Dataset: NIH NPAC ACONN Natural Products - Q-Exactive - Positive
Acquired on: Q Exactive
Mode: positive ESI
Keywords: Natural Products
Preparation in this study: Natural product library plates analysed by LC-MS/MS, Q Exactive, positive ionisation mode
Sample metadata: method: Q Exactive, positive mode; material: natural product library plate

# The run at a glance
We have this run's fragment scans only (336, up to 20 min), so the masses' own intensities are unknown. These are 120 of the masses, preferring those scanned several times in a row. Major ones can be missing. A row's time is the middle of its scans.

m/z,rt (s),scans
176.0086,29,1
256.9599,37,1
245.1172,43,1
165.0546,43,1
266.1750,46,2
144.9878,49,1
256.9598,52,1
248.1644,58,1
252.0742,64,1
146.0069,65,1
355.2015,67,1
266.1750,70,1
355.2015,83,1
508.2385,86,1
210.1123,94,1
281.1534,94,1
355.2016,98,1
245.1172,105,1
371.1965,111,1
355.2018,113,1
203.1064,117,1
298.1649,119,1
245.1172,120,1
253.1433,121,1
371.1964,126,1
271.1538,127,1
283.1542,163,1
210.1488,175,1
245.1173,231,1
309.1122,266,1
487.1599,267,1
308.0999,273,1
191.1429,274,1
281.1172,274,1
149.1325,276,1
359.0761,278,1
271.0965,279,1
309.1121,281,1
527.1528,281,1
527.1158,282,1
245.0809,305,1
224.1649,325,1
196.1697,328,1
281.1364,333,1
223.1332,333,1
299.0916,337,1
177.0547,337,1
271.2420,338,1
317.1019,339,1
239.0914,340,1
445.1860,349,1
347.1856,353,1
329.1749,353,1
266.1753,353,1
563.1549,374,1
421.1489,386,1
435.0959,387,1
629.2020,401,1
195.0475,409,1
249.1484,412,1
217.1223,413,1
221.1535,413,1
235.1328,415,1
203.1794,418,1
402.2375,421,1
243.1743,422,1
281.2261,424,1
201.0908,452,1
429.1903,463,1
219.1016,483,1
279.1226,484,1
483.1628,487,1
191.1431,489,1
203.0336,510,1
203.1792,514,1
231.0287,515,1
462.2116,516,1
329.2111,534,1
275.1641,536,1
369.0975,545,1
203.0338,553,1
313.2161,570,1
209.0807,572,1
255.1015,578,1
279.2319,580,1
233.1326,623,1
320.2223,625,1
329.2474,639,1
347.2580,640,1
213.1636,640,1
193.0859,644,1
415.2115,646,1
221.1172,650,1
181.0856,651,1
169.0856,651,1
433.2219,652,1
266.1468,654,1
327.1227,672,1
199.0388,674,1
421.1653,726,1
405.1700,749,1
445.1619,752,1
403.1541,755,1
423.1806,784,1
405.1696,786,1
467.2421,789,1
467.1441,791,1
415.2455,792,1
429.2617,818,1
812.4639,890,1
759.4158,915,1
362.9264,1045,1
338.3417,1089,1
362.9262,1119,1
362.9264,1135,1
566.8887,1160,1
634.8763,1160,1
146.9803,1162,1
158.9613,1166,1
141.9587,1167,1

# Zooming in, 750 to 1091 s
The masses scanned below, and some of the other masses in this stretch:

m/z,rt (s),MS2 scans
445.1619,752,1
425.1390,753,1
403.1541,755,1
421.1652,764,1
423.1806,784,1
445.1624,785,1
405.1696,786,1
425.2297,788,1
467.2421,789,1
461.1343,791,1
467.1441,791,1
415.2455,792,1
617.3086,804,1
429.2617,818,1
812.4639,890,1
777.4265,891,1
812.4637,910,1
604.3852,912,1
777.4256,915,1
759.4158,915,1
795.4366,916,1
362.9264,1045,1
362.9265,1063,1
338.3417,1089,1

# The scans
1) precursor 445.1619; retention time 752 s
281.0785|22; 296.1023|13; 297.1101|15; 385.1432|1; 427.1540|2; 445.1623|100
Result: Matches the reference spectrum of 3-[(7S,8S)-5-hydroxy-2,2,7,8-tetramethyl-6-oxo-7,8-dihydropyrano[3,2-g]chromen-10-yl]-3-phenylpropanoic acid. Formula C25H26O6, ion [M+Na]+, structure CC1Oc2c(c(O)c3c(c2C(CC(=O)O)c2ccccc2)OC(C)(C)C=C3)C(=O)C1C. (Organoheterocyclic compounds / Benzopyrans).
Fragment ions:
- 445.1623 = C25H26NaO6+ precursor
- 385.1432 = C25H21O4+
- 297.1101 = C16H18NaO4+ (loss of C9H8O2)
- 296.1023 = C16H17NaO4+•
- 281.0785 = C15H14NaO4+ (loss of C10H12O2)

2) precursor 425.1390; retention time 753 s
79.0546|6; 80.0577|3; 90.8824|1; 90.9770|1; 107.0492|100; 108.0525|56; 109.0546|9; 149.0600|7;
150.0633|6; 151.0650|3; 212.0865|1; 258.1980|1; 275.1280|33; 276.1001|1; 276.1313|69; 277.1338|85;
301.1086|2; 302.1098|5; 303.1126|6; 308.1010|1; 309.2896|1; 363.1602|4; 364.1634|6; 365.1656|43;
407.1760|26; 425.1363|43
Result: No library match. Formula: undetermined. Small ions: 107.0492 C7H7O+, 79.0546 C6H7+.

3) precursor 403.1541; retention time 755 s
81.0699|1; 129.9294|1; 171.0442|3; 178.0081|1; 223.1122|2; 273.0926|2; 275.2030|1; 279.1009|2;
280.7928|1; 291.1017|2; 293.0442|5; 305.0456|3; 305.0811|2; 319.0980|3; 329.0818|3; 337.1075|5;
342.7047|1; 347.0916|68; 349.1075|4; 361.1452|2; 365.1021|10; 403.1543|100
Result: Best ion formula, uncertain: C25H23O5+. Estimated probability 0.77.
Candidates for C25H22O5 [M+H]+, with the chance of each:
- Inophyllum C, CC1Oc2c3c(c4c(-c5ccccc5)cc(=O)oc4c2C(=O)C1C)OC(C)(C)C=C3: 0.10
- other: 0.90
Fragment ions:
- 403.1543 = C25H23O5+ precursor
- 349.1075 = C21H17O5+ (loss of C4H6)
- 347.0916 = C21H15O5+ (loss of C4H8)
- 337.1075 = C20H17O5+ (loss of C5H6)
- 329.0818 = C21H13O4+ (loss of C4H10O)
- 293.0442 = C17H9O5+ (loss of C8H14)

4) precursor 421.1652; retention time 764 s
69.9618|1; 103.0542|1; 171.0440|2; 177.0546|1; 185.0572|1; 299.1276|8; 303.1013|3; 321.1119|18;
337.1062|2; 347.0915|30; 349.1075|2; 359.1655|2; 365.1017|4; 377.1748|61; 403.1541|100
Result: C25H25O6+; most likely C25H24O6 as [M+H]+. No structure assigned. Estimated probability 0.94.
Candidates for C25H24O6 [M+H]+, with the chance of each:
- Calophyllic acid, CC1Oc2c3c(c(C(=CC(=O)O)c4ccccc4)c(O)c2C(=O)C1C)OC(C)(C)C=C3: 0.15
- other: 0.85
Fragment ions:
- 403.1541 = C25H23O5+ (loss of H2O)
- 377.1748 = C24H25O4+ (loss of CO2)
- 365.1017 = C21H17O6+ (loss of C4H8)
- 347.0915 = C21H15O5+ (loss of C4H10O)
- 321.1119 = C20H17O4+ (loss of C5H8O2)
- 299.1276 = C18H19O4+ (loss of C7H6O2)

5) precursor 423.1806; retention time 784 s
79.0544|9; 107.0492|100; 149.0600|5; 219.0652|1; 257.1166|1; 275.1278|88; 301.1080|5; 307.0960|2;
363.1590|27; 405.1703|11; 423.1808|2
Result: C25H27O6+; most likely C25H26O6 as [M+H]+. No structure assigned. Estimated probability 1.00. Likely class: Benzopyrans.
Candidates for C25H26O6 [M+H]+, with the chance of each:
- CC1Oc2c3c(c(C(CC(=O)O)c4ccccc4)c(O)c2C(=O)C1C)OC(C)(C)C=C3: 0.19
- CC1Oc2c(c(O)c3c(c2C(CC(=O)O)c2ccccc2)OC(C)(C)C=C3)C(=O)C1C: 0.19
- other: 0.62
Fragment ions:
- 423.1808 = C25H27O6+ precursor
- 405.1703 = C25H25O5+ (loss of H2O)
- 363.1590 = C23H23O4+ (loss of C2H4O2)
- 275.1278 = C16H19O4+ (loss of C9H8O2)
- 149.0600 = C9H9O2+
- 107.0492 = C7H7O+
- 79.0544 = C6H7+

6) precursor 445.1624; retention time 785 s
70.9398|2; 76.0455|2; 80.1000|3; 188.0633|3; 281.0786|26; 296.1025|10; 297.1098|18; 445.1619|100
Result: Elutes with scan 5, and together they fit one molecule, C25H26O6, as [M+H]+ there and [M+Na]+ here. Tentatively CC1Oc2c(c(O)c3c(c2C(CC(=O)O)c2ccccc2)OC(C)(C)C=C3)C(=O)C1C or a related isomer (C25H26O6, [M+Na]+). Estimated probability 0.68.
Fragment ions:
- 445.1619 = C25H26NaO6+ precursor
- 297.1098 = C16H18NaO4+ (loss of C9H8O2)
- 296.1025 = C16H17NaO4+•
- 281.0786 = C15H14NaO4+ (loss of C10H12O2)

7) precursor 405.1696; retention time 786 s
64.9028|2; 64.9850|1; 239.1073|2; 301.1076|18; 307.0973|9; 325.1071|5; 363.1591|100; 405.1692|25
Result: Appears at about the same time as scan 5, and together they fit one molecule, C25H26O6, as [M+H]+ there and [M+H-H2O]+ here. That would make the ion C25H25O5+.
Candidates for C25H26O6 [M+H-H2O]+, with the chance of each:
- CC1Oc2c(c(O)c3c(c2C(CC(=O)O)c2ccccc2)OC(C)(C)C=C3)C(=O)C1C: 0.11
- CC1Oc2c3c(c(C(CC(=O)O)c4ccccc4)c(O)c2C(=O)C1C)OC(C)(C)C=C3: 0.06
- other: 0.83
Fragment ions:
- 405.1692 = C25H25O5+ precursor
- 363.1591 = C23H23O4+ (loss of C2H2O)
- 325.1071 = C19H17O5+ (loss of C6H8)
- 307.0973 = C19H15O4+ (loss of C6H10O)
- 301.1076 = C17H17O5+ (loss of C8H8)

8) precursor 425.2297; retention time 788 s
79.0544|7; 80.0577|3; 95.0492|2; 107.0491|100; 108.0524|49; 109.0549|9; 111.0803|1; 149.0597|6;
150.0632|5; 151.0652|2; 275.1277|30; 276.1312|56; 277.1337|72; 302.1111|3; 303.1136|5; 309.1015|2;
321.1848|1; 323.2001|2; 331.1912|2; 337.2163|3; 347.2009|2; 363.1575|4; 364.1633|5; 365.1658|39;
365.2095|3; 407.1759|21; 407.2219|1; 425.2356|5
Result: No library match. Formula: undetermined. Small ions: 107.0491 C7H7O+, 79.0544 C6H7+.

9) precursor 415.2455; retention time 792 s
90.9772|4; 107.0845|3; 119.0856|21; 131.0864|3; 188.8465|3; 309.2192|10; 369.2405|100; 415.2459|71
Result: Best ion formula, uncertain: C23H36NaO5+. Estimated probability 0.72.
Fragment ions:
- 415.2459 = C23H36NaO5+ precursor
- 369.2405 = C22H34NaO3+ (loss of CH2O2)
- 309.2192 = C20H30NaO+ (loss of C3H6O4)
- 119.0856 = C9H11+

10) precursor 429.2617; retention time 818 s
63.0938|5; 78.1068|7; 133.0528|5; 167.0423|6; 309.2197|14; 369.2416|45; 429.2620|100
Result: C24H38NaO5+; most likely C24H38O5 as [M+Na]+. No structure assigned. A better scan would help confirm this. Estimated probability 0.85.
Fragment ions:
- 429.2620 = C24H38NaO5+ precursor
- 369.2416 = C24H33O3+
- 309.2197 = C20H30NaO+ (loss of C4H8O4)

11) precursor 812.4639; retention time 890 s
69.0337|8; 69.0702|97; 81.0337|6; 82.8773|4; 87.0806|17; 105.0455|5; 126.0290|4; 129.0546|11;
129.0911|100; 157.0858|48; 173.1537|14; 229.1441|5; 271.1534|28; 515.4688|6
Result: [M+NH4]+ of C38H66O17; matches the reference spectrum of CCC(C)C(OC(C)=O)C(=O)OC(C(=O)OC(C(=O)OC(C(=O)OC(C(=O)OCC(O)C(O)C(O)C(O)CO)C(C)CC)C(C)CC)C(C)CC)C(C)CC.
Fragment ions:
- 271.1534 = C14H23O5+ from *C(=O)C(OC(=O)C(OC(C)=O)C(C)CC)C(C)CC
- 229.1441 = C12H21O4+
- 173.1537 = C10H21O2+
- 157.0858 = C8H13O3+ from *C(=O)C(OC(C)=O)C(C)CC
- 129.0911 = C7H13O2+ from *C(OC(C)=O)C(C)CC
- 129.0546 = C6H9O3+
- 87.0806 = C5H11O+
- 81.0337 = C5H5O+
- 69.0702 = C5H9+
- 69.0337 = C4H5O+

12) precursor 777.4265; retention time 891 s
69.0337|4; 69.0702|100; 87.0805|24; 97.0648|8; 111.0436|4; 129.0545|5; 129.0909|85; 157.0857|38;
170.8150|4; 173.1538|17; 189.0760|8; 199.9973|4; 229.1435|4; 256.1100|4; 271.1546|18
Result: Appears at about the same time as scan 11, and together they fit one molecule, C38H66O17, as [M+NH4]+ there and [M+H-H2O]+ here. So this ion is probably C38H65O16+.
Fragment ions:
- 271.1546 = C14H23O5+
- 229.1435 = C12H21O4+
- 189.0760 = C8H13O5+
- 173.1538 = C10H21O2+
- 157.0857 = C8H13O3+
- 129.0909 = C7H13O2+
- 129.0545 = C6H9O3+
- 97.0648 = C6H9O+
- 87.0805 = C5H11O+
- 69.0702 = C5H9+

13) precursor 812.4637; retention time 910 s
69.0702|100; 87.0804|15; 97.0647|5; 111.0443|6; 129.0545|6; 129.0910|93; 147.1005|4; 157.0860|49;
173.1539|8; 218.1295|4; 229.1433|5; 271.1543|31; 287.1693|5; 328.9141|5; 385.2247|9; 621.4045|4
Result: C38H66O17, [M+NH4]+, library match (level 2). SMILES CCC(C)C(OC(C)=O)C(=O)OC(C(=O)OC(C(=O)OC(C(=O)OC(C(=O)OCC(O)C(O)C(O)C(O)CO)C(C)CC)C(C)CC)C(C)CC)C(C)CC.
Fragment ions:
- 271.1543 = C14H23O5+ from *C(=O)C(OC(=O)C(OC(C)=O)C(C)CC)C(C)CC
- 229.1433 = C12H21O4+
- 173.1539 = C10H21O2+
- 157.0860 = C8H13O3+ from *C(=O)C(OC(C)=O)C(C)CC
- 129.0910 = C7H13O2+ from *C(OC(C)=O)C(C)CC
- 129.0545 = C6H9O3+
- 111.0443 = C6H7O2+
- 97.0647 = C6H9O+
- 87.0804 = C5H11O+
- 69.0702 = C5H9+

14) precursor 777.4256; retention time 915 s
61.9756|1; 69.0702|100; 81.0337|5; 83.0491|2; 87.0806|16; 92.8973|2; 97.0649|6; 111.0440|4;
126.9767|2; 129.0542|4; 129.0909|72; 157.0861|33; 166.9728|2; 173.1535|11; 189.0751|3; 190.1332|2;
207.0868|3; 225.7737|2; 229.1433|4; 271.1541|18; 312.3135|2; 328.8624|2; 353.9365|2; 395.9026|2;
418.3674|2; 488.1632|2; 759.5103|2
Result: Appears at about the same time as scan 13, and the two masses fit one molecule, C38H66O17, as [M+NH4]+ there and [M+H-H2O]+ here. So this ion is probably C38H65O16+.
Fragment ions:
- 271.1541 = C14H23O5+
- 229.1433 = C12H21O4+
- 173.1535 = C10H21O2+
- 157.0861 = C8H13O3+
- 129.0909 = C7H13O2+
- 129.0542 = C6H9O3+
- 111.0440 = C6H7O2+
- 97.0649 = C6H9O+
- 87.0806 = C5H11O+
- 81.0337 = C5H5O+
- 69.0702 = C5H9+

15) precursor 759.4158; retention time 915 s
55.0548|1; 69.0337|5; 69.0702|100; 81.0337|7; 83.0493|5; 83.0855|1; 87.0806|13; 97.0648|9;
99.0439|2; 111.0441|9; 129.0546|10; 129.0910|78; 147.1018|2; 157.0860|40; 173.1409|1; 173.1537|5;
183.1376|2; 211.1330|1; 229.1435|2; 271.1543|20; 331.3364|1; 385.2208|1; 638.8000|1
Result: Best ion formula, uncertain: C38H63O15+. Estimated probability 0.89. Likely class: Carboxylic acids and derivatives.
Fragment ions:
- 271.1543 = C14H23O5+
- 173.1537 = C10H21O2+
- 157.0860 = C8H13O3+
- 129.0910 = C7H13O2+
- 129.0546 = C6H9O3+
- 111.0441 = C6H7O2+
- 97.0648 = C6H9O+
- 87.0806 = C5H11O+
- 83.0493 = C5H7O+
- 81.0337 = C5H5O+
- 69.0702 = C5H9+
- 69.0337 = C4H5O+

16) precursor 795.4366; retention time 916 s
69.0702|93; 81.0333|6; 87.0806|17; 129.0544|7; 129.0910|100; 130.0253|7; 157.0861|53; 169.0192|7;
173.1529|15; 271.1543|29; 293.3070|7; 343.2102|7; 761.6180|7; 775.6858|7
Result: [M+H]+ of C38H66O17; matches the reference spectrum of CCC(C)C(OC(C)=O)C(=O)OC(C(=O)OC(C(=O)OC(C(=O)OC(C(=O)OCC(O)C(O)C(O)C(O)CO)C(C)CC)C(C)CC)C(C)CC)C(C)CC.
Fragment ions:
- 271.1543 = C14H23O5+ from *C(=O)C(OC(=O)C(OC(C)=O)C(C)CC)C(C)CC
- 173.1529 = C10H21O2+
- 157.0861 = C8H13O3+ from *C(=O)C(OC(C)=O)C(C)CC
- 129.0910 = C7H13O2+ from *C(OC(C)=O)C(C)CC
- 129.0544 = C6H9O3+
- 87.0806 = C5H11O+
- 81.0333 = C5H5O+
- 69.0702 = C5H9+

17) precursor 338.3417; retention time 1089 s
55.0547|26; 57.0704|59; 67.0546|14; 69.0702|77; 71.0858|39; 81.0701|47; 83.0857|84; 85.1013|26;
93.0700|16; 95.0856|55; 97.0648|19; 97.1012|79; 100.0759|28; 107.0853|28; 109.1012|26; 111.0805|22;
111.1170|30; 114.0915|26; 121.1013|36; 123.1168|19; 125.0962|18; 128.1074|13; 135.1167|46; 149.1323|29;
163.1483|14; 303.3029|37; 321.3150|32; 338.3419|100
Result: FA 22:1 amide, C22H43NO, [M+H]+ (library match).
Fragment ions:
- 338.3419 = C22H44NO+ precursor
- 321.3150 = C22H41O+ (loss of NH3)
- 163.1483 = C12H19+
- 149.1323 = C11H17+
- 135.1167 = C10H15+
- 128.1074 = C7H14NO+
- 125.0962 = C8H13O+
- 123.1168 = C9H15+
- 121.1013 = C9H13+
- 114.0915 = C6H12NO+
- 111.1170 = C8H15+
- 111.0805 = C7H11O+
- 109.1012 = C8H13+
- 107.0853 = C8H11+
- 100.0759 = C5H10NO+
- 97.1012 = C7H13+
- 97.0648 = C6H9O+
- 95.0856 = C7H11+
- 93.0700 = C7H9+
- 85.1013 = C6H13+
- 83.0857 = C6H11+
- 81.0701 = C6H9+
- 71.0858 = C5H11+
- 69.0702 = C5H9+
- 67.0546 = C5H7+
- 57.0704 = C4H9+
- 55.0547 = C4H7+

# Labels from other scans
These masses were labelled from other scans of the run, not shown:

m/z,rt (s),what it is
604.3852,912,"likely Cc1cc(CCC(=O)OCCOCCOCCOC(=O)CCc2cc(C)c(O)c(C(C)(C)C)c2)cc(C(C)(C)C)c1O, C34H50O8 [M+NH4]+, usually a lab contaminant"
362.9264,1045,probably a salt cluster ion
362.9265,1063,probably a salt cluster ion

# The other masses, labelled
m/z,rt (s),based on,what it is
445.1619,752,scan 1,"putatively 3-[(7S,8S)-5-hydroxy-2,2,7,8-tetramethyl-6-oxo-7,8-dihydropyrano[3,2-g]chromen-10-yl]-3-phenylpropanoic acid, C25H26O6 [M+Na]+"
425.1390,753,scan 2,no label
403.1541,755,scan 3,tentatively C25H23O5+
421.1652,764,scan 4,probably C25H24O6 [M+H]+
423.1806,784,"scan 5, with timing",probably [M+H]+ of the molecule that gives 445.1624 (C25H26O6)
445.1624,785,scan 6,"tentatively CC1Oc2c(c(O)c3c(c2C(CC(=O)O)c2ccccc2)OC(C)(C)C=C3)C(=O)C1C or an isomer, C25H26O6 [M+Na]+"
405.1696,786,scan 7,C25H25O5+
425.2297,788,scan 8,no label
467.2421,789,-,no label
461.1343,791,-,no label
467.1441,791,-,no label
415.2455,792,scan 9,tentatively C23H36NaO5+
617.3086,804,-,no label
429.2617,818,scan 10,probably C24H38O5 [M+Na]+
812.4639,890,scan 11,"putatively CCC(C)C(OC(C)=O)C(=O)OC(C(=O)OC(C(=O)OC(C(=O)OC(C(=O)OCC(O)C(O)C(O)C(O)CO)C(C)CC)C(C)CC)C(C)CC)C(C)CC, C38H66O17 [M+NH4]+"
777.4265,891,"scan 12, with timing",probably [M+H-H2O]+ of the molecule that gives 812.4639 (C38H66O17)
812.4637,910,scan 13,"putatively CCC(C)C(OC(C)=O)C(=O)OC(C(=O)OC(C(=O)OC(C(=O)OC(C(=O)OCC(O)C(O)C(O)C(O)CO)C(C)CC)C(C)CC)C(C)CC)C(C)CC, C38H66O17 [M+NH4]+"
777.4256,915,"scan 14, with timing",probably [M+H-H2O]+ of the molecule that gives 795.4366 (C38H66O17)
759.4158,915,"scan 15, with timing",probably [M+H-2H2O]+ of the molecule that gives 795.4366 (C38H66O17)
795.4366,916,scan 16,"putatively CCC(C)C(OC(C)=O)C(=O)OC(C(=O)OC(C(=O)OC(C(=O)OC(C(=O)OCC(O)C(O)C(O)C(O)CO)C(C)CC)C(C)CC)C(C)CC)C(C)CC, C38H66O17 [M+H]+"
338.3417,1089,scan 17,"putatively FA 22:1 amide, C22H43NO [M+H]+, usually a lab contaminant"

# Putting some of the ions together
- At 785 s, 2 masses probably come from one molecule, tentatively CC1Oc2c(c(O)c3c(c2C(CC(=O)O)c2ccccc2)OC(C)(C)C=C3)C(=O)C1C or an isomer (C25H26O6): 445.1624 [M+Na]+ and 423.1806 [M+H]+.
- At 890 s, 2 masses probably come from one molecule, putatively CCC(C)C(OC(C)=O)C(=O)OC(C(=O)OC(C(=O)OC(C(=O)OC(C(=O)OCC(O)C(O)C(O)C(O)CO)C(C)CC)C(C)CC)C(C)CC)C(C)CC (C38H66O17): 812.4639 [M+NH4]+ and 777.4265 [M+H-H2O]+.
- At 916 s, 3 masses probably come from one molecule, putatively CCC(C)C(OC(C)=O)C(=O)OC(C(=O)OC(C(=O)OC(C(=O)OC(C(=O)OCC(O)C(O)C(O)C(O)CO)C(C)CC)C(C)CC)C(C)CC)C(C)CC (C38H66O17): 795.4366 [M+H]+, 777.4256 [M+H-H2O]+ and 759.4158 [M+H-2H2O]+.